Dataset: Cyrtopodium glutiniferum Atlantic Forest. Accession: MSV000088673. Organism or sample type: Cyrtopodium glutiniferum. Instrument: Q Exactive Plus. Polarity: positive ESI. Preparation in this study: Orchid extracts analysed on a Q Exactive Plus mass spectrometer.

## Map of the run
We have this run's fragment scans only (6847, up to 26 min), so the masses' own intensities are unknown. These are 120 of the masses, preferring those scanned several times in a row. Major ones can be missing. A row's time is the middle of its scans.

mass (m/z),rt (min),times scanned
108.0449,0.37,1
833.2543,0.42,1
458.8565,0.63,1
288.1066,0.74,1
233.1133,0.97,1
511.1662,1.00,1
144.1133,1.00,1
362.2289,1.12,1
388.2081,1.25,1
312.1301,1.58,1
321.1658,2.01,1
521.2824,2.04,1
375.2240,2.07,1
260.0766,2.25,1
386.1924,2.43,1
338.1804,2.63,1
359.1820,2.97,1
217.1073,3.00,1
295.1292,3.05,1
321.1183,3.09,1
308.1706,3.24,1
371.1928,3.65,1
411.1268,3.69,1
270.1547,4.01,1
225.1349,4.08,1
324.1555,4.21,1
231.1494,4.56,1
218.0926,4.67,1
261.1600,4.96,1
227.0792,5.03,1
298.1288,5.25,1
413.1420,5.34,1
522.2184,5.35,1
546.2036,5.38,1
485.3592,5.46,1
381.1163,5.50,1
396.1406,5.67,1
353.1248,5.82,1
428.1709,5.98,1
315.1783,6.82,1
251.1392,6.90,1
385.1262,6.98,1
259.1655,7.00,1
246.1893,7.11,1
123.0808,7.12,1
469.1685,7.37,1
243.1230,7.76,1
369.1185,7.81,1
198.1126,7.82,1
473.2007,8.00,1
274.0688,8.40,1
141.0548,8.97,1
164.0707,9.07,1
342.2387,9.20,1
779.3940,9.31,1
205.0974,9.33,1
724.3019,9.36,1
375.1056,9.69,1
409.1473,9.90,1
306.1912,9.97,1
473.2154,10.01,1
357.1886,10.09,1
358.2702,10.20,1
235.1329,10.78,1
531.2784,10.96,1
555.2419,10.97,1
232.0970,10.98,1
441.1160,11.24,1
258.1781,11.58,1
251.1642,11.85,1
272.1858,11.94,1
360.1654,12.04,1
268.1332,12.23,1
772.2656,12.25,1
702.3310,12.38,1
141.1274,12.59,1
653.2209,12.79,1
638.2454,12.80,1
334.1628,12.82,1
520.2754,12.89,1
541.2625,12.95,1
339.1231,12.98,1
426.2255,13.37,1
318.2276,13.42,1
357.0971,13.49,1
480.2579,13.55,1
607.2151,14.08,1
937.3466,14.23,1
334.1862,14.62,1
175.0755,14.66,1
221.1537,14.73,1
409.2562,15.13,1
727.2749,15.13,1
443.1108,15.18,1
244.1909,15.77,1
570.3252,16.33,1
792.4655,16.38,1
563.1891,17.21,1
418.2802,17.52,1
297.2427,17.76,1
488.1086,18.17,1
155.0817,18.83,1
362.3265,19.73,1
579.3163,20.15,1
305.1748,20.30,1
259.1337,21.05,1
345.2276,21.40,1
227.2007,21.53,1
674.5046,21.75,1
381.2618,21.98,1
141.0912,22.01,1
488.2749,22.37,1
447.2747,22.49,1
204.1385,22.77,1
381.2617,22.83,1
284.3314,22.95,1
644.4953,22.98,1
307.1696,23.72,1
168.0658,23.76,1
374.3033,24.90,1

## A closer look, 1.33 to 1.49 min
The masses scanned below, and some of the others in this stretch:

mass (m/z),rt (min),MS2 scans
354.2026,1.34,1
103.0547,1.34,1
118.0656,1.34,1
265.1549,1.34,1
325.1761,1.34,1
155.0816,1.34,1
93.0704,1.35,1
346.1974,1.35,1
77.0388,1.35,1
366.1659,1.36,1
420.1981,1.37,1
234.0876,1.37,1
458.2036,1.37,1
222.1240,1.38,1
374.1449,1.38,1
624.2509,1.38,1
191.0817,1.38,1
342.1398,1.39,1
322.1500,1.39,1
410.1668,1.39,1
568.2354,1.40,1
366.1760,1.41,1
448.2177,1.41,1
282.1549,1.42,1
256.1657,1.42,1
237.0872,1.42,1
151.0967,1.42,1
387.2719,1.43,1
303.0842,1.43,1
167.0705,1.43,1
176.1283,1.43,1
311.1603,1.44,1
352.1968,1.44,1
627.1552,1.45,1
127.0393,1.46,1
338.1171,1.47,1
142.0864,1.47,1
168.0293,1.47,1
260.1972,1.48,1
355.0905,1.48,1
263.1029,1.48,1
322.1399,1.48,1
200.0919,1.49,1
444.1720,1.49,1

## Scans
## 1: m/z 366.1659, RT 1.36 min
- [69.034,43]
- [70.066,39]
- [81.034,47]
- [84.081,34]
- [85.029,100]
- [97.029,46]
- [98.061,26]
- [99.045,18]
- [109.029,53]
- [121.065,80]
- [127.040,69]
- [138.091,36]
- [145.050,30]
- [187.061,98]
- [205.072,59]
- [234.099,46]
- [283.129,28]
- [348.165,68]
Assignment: Best ion formula, uncertain: C17H24N3O6+. This scan alone may not settle the call. Confidence 0.78.
Annotated peaks: m/z 69.034 C4H5O+; m/z 70.066 C4H8N+; m/z 81.034 C5H5O+; m/z 84.081 C5H10N+; m/z 85.029 C4H5O2+; m/z 97.029 C5H5O2+; m/z 98.061 C5H8NO+; m/z 99.045 C5H7O2+; m/z 109.029 C6H5O2+; m/z 121.065 C8H9O+; m/z 127.040 C6H7O3+; m/z 138.091 C8H12NO+; m/z 145.050 C6H9O4+; m/z 187.061 C8H11O5+; m/z 205.072 C8H13O6+

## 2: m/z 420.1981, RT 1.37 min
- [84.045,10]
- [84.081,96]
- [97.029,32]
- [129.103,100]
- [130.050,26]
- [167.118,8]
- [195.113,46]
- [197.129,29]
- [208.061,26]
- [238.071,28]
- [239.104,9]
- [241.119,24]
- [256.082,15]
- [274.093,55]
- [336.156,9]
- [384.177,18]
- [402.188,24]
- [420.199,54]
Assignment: Best ion formula, uncertain: C17H30N3O9+. Confidence 0.79. Likely class: Carboxylic acids and derivatives.
Annotated peaks: m/z 84.045 C4H6NO+; m/z 84.081 C5H10N+; m/z 97.029 C5H5O2+; m/z 129.103 C6H13N2O+; m/z 130.050 C5H8NO3+; m/z 167.118 C9H15N2O+; m/z 195.113 C10H15N2O2+; m/z 197.129 C10H17N2O2+; m/z 208.061 C10H10NO4+; m/z 239.104 C11H15N2O4+; m/z 241.119 C11H17N2O4+; m/z 256.082 C11H14NO6+; m/z 274.093 C11H16NO7+; m/z 384.177 C17H26N3O7+ loss of 2 H2O; m/z 402.188 C17H28N3O8+ loss of H2O; m/z 420.199 C17H30N3O9+ (precursor)

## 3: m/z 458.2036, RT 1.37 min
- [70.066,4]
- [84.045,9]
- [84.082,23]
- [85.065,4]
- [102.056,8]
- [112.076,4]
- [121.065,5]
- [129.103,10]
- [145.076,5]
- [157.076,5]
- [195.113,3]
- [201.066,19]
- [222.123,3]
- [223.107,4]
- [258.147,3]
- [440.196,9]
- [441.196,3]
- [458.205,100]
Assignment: Formula candidates: C22H28N5O6+ 0.68. The first would be C22H27N5O6 as [M+H]+. If C22H28N5O6+: fragment formulas: 258.147 C11H20N3O4+, 201.066 C11H9N2O2+, 157.076 C10H9N2+, 145.076 C9H9N2+, 129.103 C6H13N2O+, 121.065 C8H9O+, 112.076 C6H10NO+, 102.056 C4H8NO2+, 85.065 C5H9O+, 84.082 C5H10N+, 84.045 C4H6NO+, 70.066 C4H8N+.

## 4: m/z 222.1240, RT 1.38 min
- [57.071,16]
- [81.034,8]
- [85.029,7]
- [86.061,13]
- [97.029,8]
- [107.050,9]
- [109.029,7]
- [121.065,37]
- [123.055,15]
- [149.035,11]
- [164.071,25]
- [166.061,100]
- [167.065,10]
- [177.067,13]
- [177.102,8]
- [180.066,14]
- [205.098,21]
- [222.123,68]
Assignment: Best ion formula, uncertain: C11H16N3O2+. Confidence 0.87.
Annotated peaks: m/z 57.071 C4H9+; m/z 81.034 C5H5O+; m/z 85.029 C4H5O2+; m/z 86.061 C4H8NO+; m/z 97.029 C5H5O2+; m/z 107.050 C7H7O+; m/z 109.029 C6H5O2+; m/z 121.065 C8H9O+; m/z 123.055 C6H7N2O+ loss of C5H9NO; m/z 149.035 C7H5N2O2+ loss of C4H11N; m/z 164.071 C9H10NO2+ loss of C2H6N2; m/z 166.061 C7H8N3O2+ loss of C4H8; m/z 177.067 C9H9N2O2+ loss of C2H7N; m/z 177.102 C10H13N2O+ loss of CH3NO; m/z 205.098 C11H13N2O2+ loss of NH3; m/z 222.123 C11H16N3O2+ (precursor)

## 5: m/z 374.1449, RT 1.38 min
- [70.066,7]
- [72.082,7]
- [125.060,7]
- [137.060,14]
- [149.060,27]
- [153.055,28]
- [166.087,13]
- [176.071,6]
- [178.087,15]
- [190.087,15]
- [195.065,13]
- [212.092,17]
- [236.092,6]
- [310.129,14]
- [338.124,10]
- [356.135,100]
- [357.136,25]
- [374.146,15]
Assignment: Ion formula C16H24NO9+; adduct and structure open. Confidence 0.99.
Annotated peaks: m/z 70.066 C4H8N+; m/z 72.082 C4H10N+; m/z 125.060 C7H9O2+; m/z 137.060 C8H9O2+; m/z 149.060 C9H9O2+; m/z 153.055 C8H9O3+; m/z 166.087 C9H12NO2+; m/z 176.071 C10H10NO2+; m/z 178.087 C10H12NO2+; m/z 190.087 C11H12NO2+; m/z 195.065 C10H11O4+; m/z 212.092 C10H14NO4+; m/z 236.092 C12H14NO4+; m/z 310.129 C15H20NO6+ loss of CH2O2 + H2O; m/z 338.124 C16H20NO7+ loss of 2 H2O; m/z 356.135 C16H22NO8+ loss of H2O; m/z 374.146 C16H24NO9+ (precursor)

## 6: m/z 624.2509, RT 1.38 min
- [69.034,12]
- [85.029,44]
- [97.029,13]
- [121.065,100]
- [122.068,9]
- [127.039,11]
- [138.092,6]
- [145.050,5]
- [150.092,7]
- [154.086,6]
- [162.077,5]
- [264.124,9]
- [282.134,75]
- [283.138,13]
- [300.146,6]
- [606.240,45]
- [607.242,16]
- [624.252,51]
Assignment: C26H42NO16+; most likely C26H41NO16 as [M+H]+. No structure assigned. Confidence 0.99. Likely class: Organooxygen compounds.
Annotated peaks: m/z 69.034 C4H5O+; m/z 85.029 C4H5O2+; m/z 97.029 C5H5O2+; m/z 121.065 C8H9O+; m/z 127.039 C6H7O3+; m/z 138.092 C8H12NO+; m/z 145.050 C6H9O4+; m/z 150.092 C9H12NO+; m/z 154.086 C8H12NO2+; m/z 162.077 C6H12NO4+; m/z 264.124 C14H18NO4+; m/z 282.134 C14H20NO5+; m/z 300.146 C14H22NO6+; m/z 624.252 C26H42NO16+ (precursor)

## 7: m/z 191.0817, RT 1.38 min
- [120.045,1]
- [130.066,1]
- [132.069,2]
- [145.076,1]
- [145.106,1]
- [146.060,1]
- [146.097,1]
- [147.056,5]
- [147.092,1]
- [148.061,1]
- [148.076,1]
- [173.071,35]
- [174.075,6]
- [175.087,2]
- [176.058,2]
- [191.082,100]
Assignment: C10H11N2O2+; most likely C10H10N2O2 as [M+H]+. No structure assigned. Confidence 0.93.
Possible structures for C10H10N2O2 [M+H]+ (probability): 2-[(1S)-1-hydroxyethyl]-1H-quinazolin-4-one, CC(O)c1nc(O)c2ccccc2n1: 0.20; none of these: 0.80
Annotated peaks: m/z 147.056 C8H7N2O+ loss of C2H4O; m/z 173.071 C10H9N2O+ loss of H2O; m/z 191.082 C10H11N2O2+ (precursor)

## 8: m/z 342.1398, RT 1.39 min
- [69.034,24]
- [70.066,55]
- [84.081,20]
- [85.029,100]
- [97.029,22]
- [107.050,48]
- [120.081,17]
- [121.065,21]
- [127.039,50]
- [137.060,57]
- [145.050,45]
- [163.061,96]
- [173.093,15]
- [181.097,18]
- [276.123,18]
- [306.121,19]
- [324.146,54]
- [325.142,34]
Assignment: Best ion formula, uncertain: C12H24NO10+. Confidence 0.65.
Annotated peaks: m/z 69.034 C4H5O+; m/z 70.066 C4H8N+; m/z 84.081 C5H10N+; m/z 85.029 C4H5O2+; m/z 97.029 C5H5O2+; m/z 107.050 C7H7O+; m/z 120.081 C8H10N+; m/z 121.065 C8H9O+; m/z 127.039 C6H7O3+; m/z 137.060 C8H9O2+; m/z 145.050 C6H9O4+; m/z 163.061 C6H11O5+; m/z 306.121 C12H20NO8+ loss of 2 H2O

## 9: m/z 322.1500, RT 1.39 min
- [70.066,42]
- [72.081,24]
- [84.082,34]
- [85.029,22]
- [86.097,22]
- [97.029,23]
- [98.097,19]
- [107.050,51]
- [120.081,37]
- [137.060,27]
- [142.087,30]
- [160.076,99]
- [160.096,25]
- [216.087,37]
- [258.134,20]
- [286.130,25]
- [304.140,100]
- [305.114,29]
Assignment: C13H24NO8+; most likely C13H23NO8 as [M+H]+. No structure assigned. Confidence 0.73.
Annotated peaks: m/z 70.066 C4H8N+; m/z 72.081 C4H10N+; m/z 84.082 C5H10N+; m/z 85.029 C4H5O2+; m/z 86.097 C5H12N+; m/z 97.029 C5H5O2+; m/z 98.097 C6H12N+; m/z 107.050 C7H7O+; m/z 120.081 C8H10N+; m/z 137.060 C8H9O2+; m/z 142.087 C7H12NO2+; m/z 160.076 C10H10NO+; m/z 216.087 C9H14NO5+; m/z 258.134 C12H20NO5+ loss of CH2O2 + H2O; m/z 286.130 C13H20NO6+ loss of 2 H2O; m/z 304.140 C13H22NO7+ loss of H2O

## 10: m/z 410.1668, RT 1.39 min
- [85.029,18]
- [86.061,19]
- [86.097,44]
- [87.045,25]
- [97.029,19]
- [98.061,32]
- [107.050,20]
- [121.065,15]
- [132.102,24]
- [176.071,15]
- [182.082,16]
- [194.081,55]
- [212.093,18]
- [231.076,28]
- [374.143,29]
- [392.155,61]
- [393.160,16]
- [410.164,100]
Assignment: Precursor loses C12H20O10 to 86.061. By mass alone: 132.102 C6H14NO2+, 121.065 C8H9O+, 107.050 C7H7O+, 98.061 C5H8NO+, 97.029 C5H5O2+, 87.045 C4H7O2+, 86.097 C5H12N+, 86.061 C4H8NO+, 85.029 C4H5O2+.

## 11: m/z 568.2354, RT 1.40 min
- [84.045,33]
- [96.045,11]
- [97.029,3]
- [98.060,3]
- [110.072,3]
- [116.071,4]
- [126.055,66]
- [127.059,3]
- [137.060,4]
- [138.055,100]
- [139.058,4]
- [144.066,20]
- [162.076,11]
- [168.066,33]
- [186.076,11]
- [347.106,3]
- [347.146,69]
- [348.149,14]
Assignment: C22H38N3O14+; most likely C22H37N3O14 as [M+H]+. No structure assigned. Confidence 0.97.
Possible structures for C22H37N3O14 [M+H]+ (probability): (NAG)(NAM)-A, CC(=O)NC1C(OC2C(CO)OC(O)C(NC(C)=O)C2OC(C)C(=O)NC(C)C(=O)O)OC(CO)C(O)C1O: 0.11; CC(=O)NC1C(O)OC(CO)C(OC2OC(CO)C(O)C(OC(C)C(=O)NC(C)C(=O)O)C2NC(C)=O)C1O (in silico): 0.05; none of these: 0.84
Annotated peaks: m/z 84.045 C4H6NO+; m/z 96.045 C5H6NO+; m/z 116.071 C5H10NO2+; m/z 126.055 C6H8NO2+; m/z 137.060 C8H9O2+; m/z 138.055 C7H8NO2+; m/z 144.066 C6H10NO3+; m/z 162.076 C6H12NO4+; m/z 168.066 C8H10NO3+; m/z 186.076 C8H12NO4+; m/z 347.146 C14H23N2O8+

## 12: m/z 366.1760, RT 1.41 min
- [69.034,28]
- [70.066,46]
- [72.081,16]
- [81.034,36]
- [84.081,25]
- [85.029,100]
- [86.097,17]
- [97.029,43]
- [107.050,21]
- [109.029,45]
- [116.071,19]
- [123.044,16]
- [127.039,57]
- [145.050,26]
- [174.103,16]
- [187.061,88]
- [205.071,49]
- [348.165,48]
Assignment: Best ion formula, uncertain: C15H28NO9+. Confidence 0.67.
Annotated peaks: m/z 69.034 C4H5O+; m/z 81.034 C5H5O+; m/z 85.029 C4H5O2+; m/z 97.029 C5H5O2+; m/z 107.050 C7H7O+; m/z 109.029 C6H5O2+; m/z 123.044 C7H7O2+; m/z 127.039 C6H7O3+; m/z 145.050 C6H9O4+; m/z 187.061 C8H11O5+; m/z 205.071 C8H13O6+

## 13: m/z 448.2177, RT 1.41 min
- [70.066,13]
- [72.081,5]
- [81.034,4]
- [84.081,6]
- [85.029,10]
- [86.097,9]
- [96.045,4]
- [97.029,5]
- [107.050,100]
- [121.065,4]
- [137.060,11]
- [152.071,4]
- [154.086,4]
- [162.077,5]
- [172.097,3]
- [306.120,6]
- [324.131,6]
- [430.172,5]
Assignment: Best ion formula, uncertain: C20H34NO10+. Confidence 0.58.
Annotated peaks: m/z 81.034 C5H5O+; m/z 85.029 C4H5O2+; m/z 97.029 C5H5O2+; m/z 107.050 C7H7O+; m/z 121.065 C8H9O+; m/z 137.060 C8H9O2+; m/z 152.071 C8H10NO2+; m/z 162.077 C6H12NO4+; m/z 306.120 C12H20NO8+; m/z 324.131 C12H22NO9+

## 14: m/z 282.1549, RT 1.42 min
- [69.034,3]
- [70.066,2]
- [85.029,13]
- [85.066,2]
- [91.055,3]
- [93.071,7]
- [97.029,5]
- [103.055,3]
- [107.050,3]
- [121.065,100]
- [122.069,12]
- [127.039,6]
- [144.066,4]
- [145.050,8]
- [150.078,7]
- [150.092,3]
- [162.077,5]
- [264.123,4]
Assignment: C11H24NO7+; most likely C11H20O7 as [M+NH4]+. No structure assigned. Confidence 0.86.
Possible structures for C11H20O7 [M+NH4]+ (probability): CC(C)CC(=O)OC1OC(CO)C(O)C(O)C1O: 0.06; CC(=CCOC1OC(CO)C(O)C(O)C1O)CO: 0.06; none of these: 0.88
Annotated peaks: m/z 85.029 C4H5O2+; m/z 93.071 C7H9+; m/z 97.029 C5H5O2+; m/z 121.065 C8H9O+; m/z 127.039 C6H7O3+; m/z 145.050 C6H9O4+; m/z 162.077 C6H12NO4+

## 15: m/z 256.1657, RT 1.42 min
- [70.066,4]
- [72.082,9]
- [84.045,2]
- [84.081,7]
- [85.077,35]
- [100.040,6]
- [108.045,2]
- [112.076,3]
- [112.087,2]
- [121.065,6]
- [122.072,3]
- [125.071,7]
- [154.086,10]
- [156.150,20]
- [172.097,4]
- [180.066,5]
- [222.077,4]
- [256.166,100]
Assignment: Best ion formula, uncertain: C12H22N3O3+. This ion alone may not settle the call. Confidence 0.56.
Annotated peaks: m/z 70.066 C4H8N+; m/z 72.082 C4H10N+; m/z 84.045 C4H6NO+; m/z 84.081 C5H10N+; m/z 85.077 C4H9N2+; m/z 100.040 C4H6NO2+; m/z 108.045 C6H6NO+; m/z 112.076 C6H10NO+; m/z 112.087 C5H10N3+; m/z 121.065 C8H9O+; m/z 122.072 C6H8N3+; m/z 125.071 C6H9N2O+; m/z 154.086 C8H12NO2+; m/z 156.150 C8H18N3+; m/z 172.097 C8H14NO3+ loss of C4H8N2; m/z 256.166 C12H22N3O3+ (precursor)

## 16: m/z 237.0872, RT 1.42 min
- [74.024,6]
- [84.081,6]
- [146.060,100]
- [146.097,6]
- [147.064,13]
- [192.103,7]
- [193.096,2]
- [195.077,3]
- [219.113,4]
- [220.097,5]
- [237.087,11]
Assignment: Ion formula C11H13N2O4+; adduct and structure open. Confidence 0.99.
Possible structures for C11H12N2O4 [M+H]+ (probability): 3-(3-hydroxy-2-oxo-2,3-dihydro-1H-indol-3-yl)-alanine, NC(CC1(O)C(=O)Nc2ccccc21)C(=O)O: 0.34; O=C(O)C(Cc1c[nH]c2ccc(O)cc12)NO: 0.06; Formylkynurenine, NC(CC(=O)c1ccccc1NC=O)C(=O)O: 0.04; none of these: 0.56
Annotated peaks: m/z 74.024 C2H4NO2+; m/z 84.081 C5H10N+; m/z 146.060 C9H8NO+ loss of C2H5NO3; m/z 146.097 C10H12N+ loss of CHNO4; m/z 237.087 C11H13N2O4+ (precursor)

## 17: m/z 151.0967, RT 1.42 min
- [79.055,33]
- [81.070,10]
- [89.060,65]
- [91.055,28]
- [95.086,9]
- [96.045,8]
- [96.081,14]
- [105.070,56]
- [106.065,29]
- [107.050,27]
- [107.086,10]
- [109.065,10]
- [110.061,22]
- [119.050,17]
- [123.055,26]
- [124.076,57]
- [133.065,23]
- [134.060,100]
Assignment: Ion formula C6H15O4+; adduct and structure open. This ion alone may not settle the call. Some main peaks are unassigned, so the spectrum may be mixed.

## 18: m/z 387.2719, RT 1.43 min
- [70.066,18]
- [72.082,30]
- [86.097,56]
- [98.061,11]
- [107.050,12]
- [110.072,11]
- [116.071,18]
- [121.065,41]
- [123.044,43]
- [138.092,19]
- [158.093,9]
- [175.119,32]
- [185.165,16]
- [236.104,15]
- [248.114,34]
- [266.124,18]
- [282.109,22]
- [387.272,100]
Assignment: C17H35N6O4+; most likely C17H34N6O4 as [M+H]+. No structure assigned. Confidence 0.99. Likely class: Polypeptides.
Annotated peaks: m/z 70.066 C4H8N+; m/z 72.082 C4H10N+; m/z 86.097 C5H12N+; m/z 98.061 C5H8NO+; m/z 107.050 C7H7O+; m/z 110.072 C5H8N3+; m/z 116.071 C5H10NO2+; m/z 121.065 C8H9O+; m/z 123.044 C7H7O2+; m/z 138.092 C8H12NO+; m/z 158.093 C6H12N3O2+; m/z 175.119 C6H15N4O2+; m/z 185.165 C10H21N2O+; m/z 387.272 C17H35N6O4+ (precursor)

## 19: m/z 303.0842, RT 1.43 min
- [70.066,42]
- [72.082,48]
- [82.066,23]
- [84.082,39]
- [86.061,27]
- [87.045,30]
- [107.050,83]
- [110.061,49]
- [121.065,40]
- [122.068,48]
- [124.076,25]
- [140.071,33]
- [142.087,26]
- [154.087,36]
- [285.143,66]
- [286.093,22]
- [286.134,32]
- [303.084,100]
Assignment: Elutes with scan 14, and together they fit one molecule, C11H20O7, as [M+NH4]+ there and [M+K]+ here. From this scan alone: By mass alone: 154.087 C8H12NO2+, 142.087 C7H12NO2+, 140.071 C7H10NO2+, 124.076 C7H10NO+, 121.065 C8H9O+, 110.061 C6H8NO+, 107.050 C7H7O+, 87.045 C4H7O2+, 86.061 C4H8NO+, 84.082 C5H10N+, 82.066 C5H8N+, 70.066 C4H8N+.

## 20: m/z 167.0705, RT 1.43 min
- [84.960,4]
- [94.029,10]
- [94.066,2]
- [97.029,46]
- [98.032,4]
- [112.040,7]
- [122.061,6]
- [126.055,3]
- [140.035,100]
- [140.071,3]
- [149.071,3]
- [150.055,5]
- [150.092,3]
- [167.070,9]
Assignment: Ion formula C9H11O3+; adduct and structure open. May be an in-source fragment. Some main peaks are unassigned, so the spectrum may be mixed.

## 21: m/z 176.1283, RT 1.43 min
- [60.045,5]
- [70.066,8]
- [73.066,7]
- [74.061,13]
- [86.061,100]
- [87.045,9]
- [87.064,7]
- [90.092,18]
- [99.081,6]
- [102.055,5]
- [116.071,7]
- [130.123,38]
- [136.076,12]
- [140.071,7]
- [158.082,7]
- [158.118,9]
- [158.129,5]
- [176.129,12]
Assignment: C8H18NO3+; most likely C8H17NO3 as [M+H]+. No structure assigned. Confidence 0.94.
Annotated peaks: m/z 60.045 C2H6NO+; m/z 70.066 C4H8N+; m/z 73.066 C4H9O+; m/z 74.061 C3H8NO+; m/z 86.061 C4H8NO+ loss of C4H10O2; m/z 87.045 C4H7O2+ loss of C4H11NO; m/z 90.092 C4H12NO+ loss of C4H6O2; m/z 99.081 C6H11O+ loss of C2H7NO2; m/z 102.055 C4H8NO2+ loss of C4H10O; m/z 116.071 C5H10NO2+ loss of C3H8O; m/z 130.123 C7H16NO+ loss of CH2O2; m/z 158.118 C8H16NO2+ loss of H2O; m/z 176.129 C8H18NO3+ (precursor)

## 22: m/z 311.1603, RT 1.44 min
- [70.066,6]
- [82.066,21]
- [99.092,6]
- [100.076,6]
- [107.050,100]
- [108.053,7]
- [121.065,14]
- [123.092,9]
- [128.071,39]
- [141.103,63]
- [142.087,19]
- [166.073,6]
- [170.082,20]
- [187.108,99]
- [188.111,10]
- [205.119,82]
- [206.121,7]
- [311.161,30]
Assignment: C15H23N2O5+; most likely C15H22N2O5 as [M+H]+. No structure assigned. Confidence 0.89.
Annotated peaks: m/z 70.066 C4H8N+; m/z 82.066 C5H8N+; m/z 99.092 C5H11N2+; m/z 100.076 C5H10NO+; m/z 107.050 C7H7O+; m/z 121.065 C8H9O+; m/z 123.092 C7H11N2+; m/z 128.071 C6H10NO2+; m/z 141.103 C7H13N2O+; m/z 142.087 C7H12NO2+; m/z 170.082 C8H12NO3+; m/z 187.108 C8H15N2O3+; m/z 205.119 C8H17N2O4+; m/z 311.161 C15H23N2O5+ (precursor)

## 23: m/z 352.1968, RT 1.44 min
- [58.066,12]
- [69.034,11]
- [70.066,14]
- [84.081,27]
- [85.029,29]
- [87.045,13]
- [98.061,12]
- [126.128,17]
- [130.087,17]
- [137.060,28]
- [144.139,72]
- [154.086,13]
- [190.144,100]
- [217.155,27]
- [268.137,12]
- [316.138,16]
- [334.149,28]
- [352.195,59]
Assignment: Formula candidates: C15H30NO8+ 0.77. If C15H30NO8+: assigned product ions: 190.144 C9H20NO3+, 154.086 C8H12NO2+, 137.060 C8H9O2+, 87.045 C4H7O2+, 85.029 C4H5O2+, 69.034 C4H5O+. Precursor loses C6H10O5 to 190.144.

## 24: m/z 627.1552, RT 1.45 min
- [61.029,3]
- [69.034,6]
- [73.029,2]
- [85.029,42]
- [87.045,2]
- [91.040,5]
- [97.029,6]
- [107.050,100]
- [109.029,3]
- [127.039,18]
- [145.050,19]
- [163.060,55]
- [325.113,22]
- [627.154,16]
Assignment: By mass alone: 127.039 C6H7O3+, 107.050 C7H7O+, 97.029 C5H5O2+, 91.040 C3H7O3+, 85.029 C4H5O2+, 69.034 C4H5O+.

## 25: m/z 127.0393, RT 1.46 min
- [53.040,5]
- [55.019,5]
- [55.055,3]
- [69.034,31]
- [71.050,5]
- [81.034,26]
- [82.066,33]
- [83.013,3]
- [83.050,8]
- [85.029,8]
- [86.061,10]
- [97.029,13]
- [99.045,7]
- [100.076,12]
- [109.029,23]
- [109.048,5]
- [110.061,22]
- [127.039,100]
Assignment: Ion formula C6H7O3+; adduct and structure open. May be an in-source fragment. Confidence 0.98.
Annotated peaks: m/z 53.040 C4H5+ loss of C2H2O3; m/z 55.019 C3H3O+ loss of C3H4O2; m/z 55.055 C4H7+ loss of C2O3; m/z 69.034 C4H5O+ loss of C2H2O2; m/z 71.050 C4H7O+ loss of C2O2; m/z 81.034 C5H5O+ loss of CH2O2; m/z 83.013 C4H3O2+ loss of C2H4O; m/z 83.050 C5H7O+ loss of CO2; m/z 85.029 C4H5O2+ loss of C2H2O; m/z 97.029 C5H5O2+ loss of CH2O; m/z 99.045 C5H7O2+ loss of CO; m/z 109.029 C6H5O2+ loss of H2O; m/z 127.039 C6H7O3+ (precursor)

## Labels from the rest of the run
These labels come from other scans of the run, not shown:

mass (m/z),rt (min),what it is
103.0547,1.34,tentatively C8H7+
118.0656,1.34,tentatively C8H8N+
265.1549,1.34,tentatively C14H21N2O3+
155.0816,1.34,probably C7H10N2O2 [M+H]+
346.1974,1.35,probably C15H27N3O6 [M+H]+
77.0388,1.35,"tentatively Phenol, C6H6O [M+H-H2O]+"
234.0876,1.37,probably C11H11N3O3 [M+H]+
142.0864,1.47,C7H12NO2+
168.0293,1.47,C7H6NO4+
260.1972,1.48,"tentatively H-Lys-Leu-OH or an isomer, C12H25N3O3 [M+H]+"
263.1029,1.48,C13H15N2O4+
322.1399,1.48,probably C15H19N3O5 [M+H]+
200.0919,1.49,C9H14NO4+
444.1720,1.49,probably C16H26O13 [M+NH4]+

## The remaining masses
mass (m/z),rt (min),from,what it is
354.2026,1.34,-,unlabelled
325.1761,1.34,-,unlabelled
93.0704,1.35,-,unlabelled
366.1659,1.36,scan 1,tentatively C17H24N3O6+
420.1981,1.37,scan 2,tentatively C17H30N3O9+
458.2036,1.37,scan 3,unlabelled
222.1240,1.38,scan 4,tentatively C11H16N3O2+
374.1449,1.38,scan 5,C16H24NO9+
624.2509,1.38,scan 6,probably C26H41NO16 [M+H]+
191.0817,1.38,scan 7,probably C10H10N2O2 [M+H]+
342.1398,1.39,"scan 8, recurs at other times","tentatively C12H24NO10+ (perhaps background, or a peak's tail)"
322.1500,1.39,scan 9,probably C13H23NO8 [M+H]+
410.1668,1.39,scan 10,unlabelled
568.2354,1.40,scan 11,probably C22H37N3O14 [M+H]+
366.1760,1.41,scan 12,tentatively C15H28NO9+
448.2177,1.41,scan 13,tentatively C20H34NO10+
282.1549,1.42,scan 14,probably C11H20O7 [M+NH4]+
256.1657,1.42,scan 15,tentatively C12H22N3O3+
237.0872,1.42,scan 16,C11H13N2O4+
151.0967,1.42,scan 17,probably C6H15O4+ (the spectrum may be mixed)
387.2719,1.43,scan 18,probably C17H34N6O4 [M+H]+
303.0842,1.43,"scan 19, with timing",probably [M+K]+ of the molecule that gives 282.1549 (C11H20O7)
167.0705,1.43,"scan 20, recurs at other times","probably C9H11O3+ (the spectrum may be mixed) (perhaps background, or a peak's tail)"
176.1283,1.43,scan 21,probably C8H17NO3 [M+H]+
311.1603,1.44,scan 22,probably C15H22N2O5 [M+H]+
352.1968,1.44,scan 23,unlabelled
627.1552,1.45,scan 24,unlabelled
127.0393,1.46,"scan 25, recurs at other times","C6H7O3+ (perhaps background, or a peak's tail)"
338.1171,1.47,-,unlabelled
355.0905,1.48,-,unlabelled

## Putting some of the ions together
- At 1.42 min, 2 masses probably come from one molecule, C11H20O7: 282.1549 [M+NH4]+ and 303.0842 [M+K]+.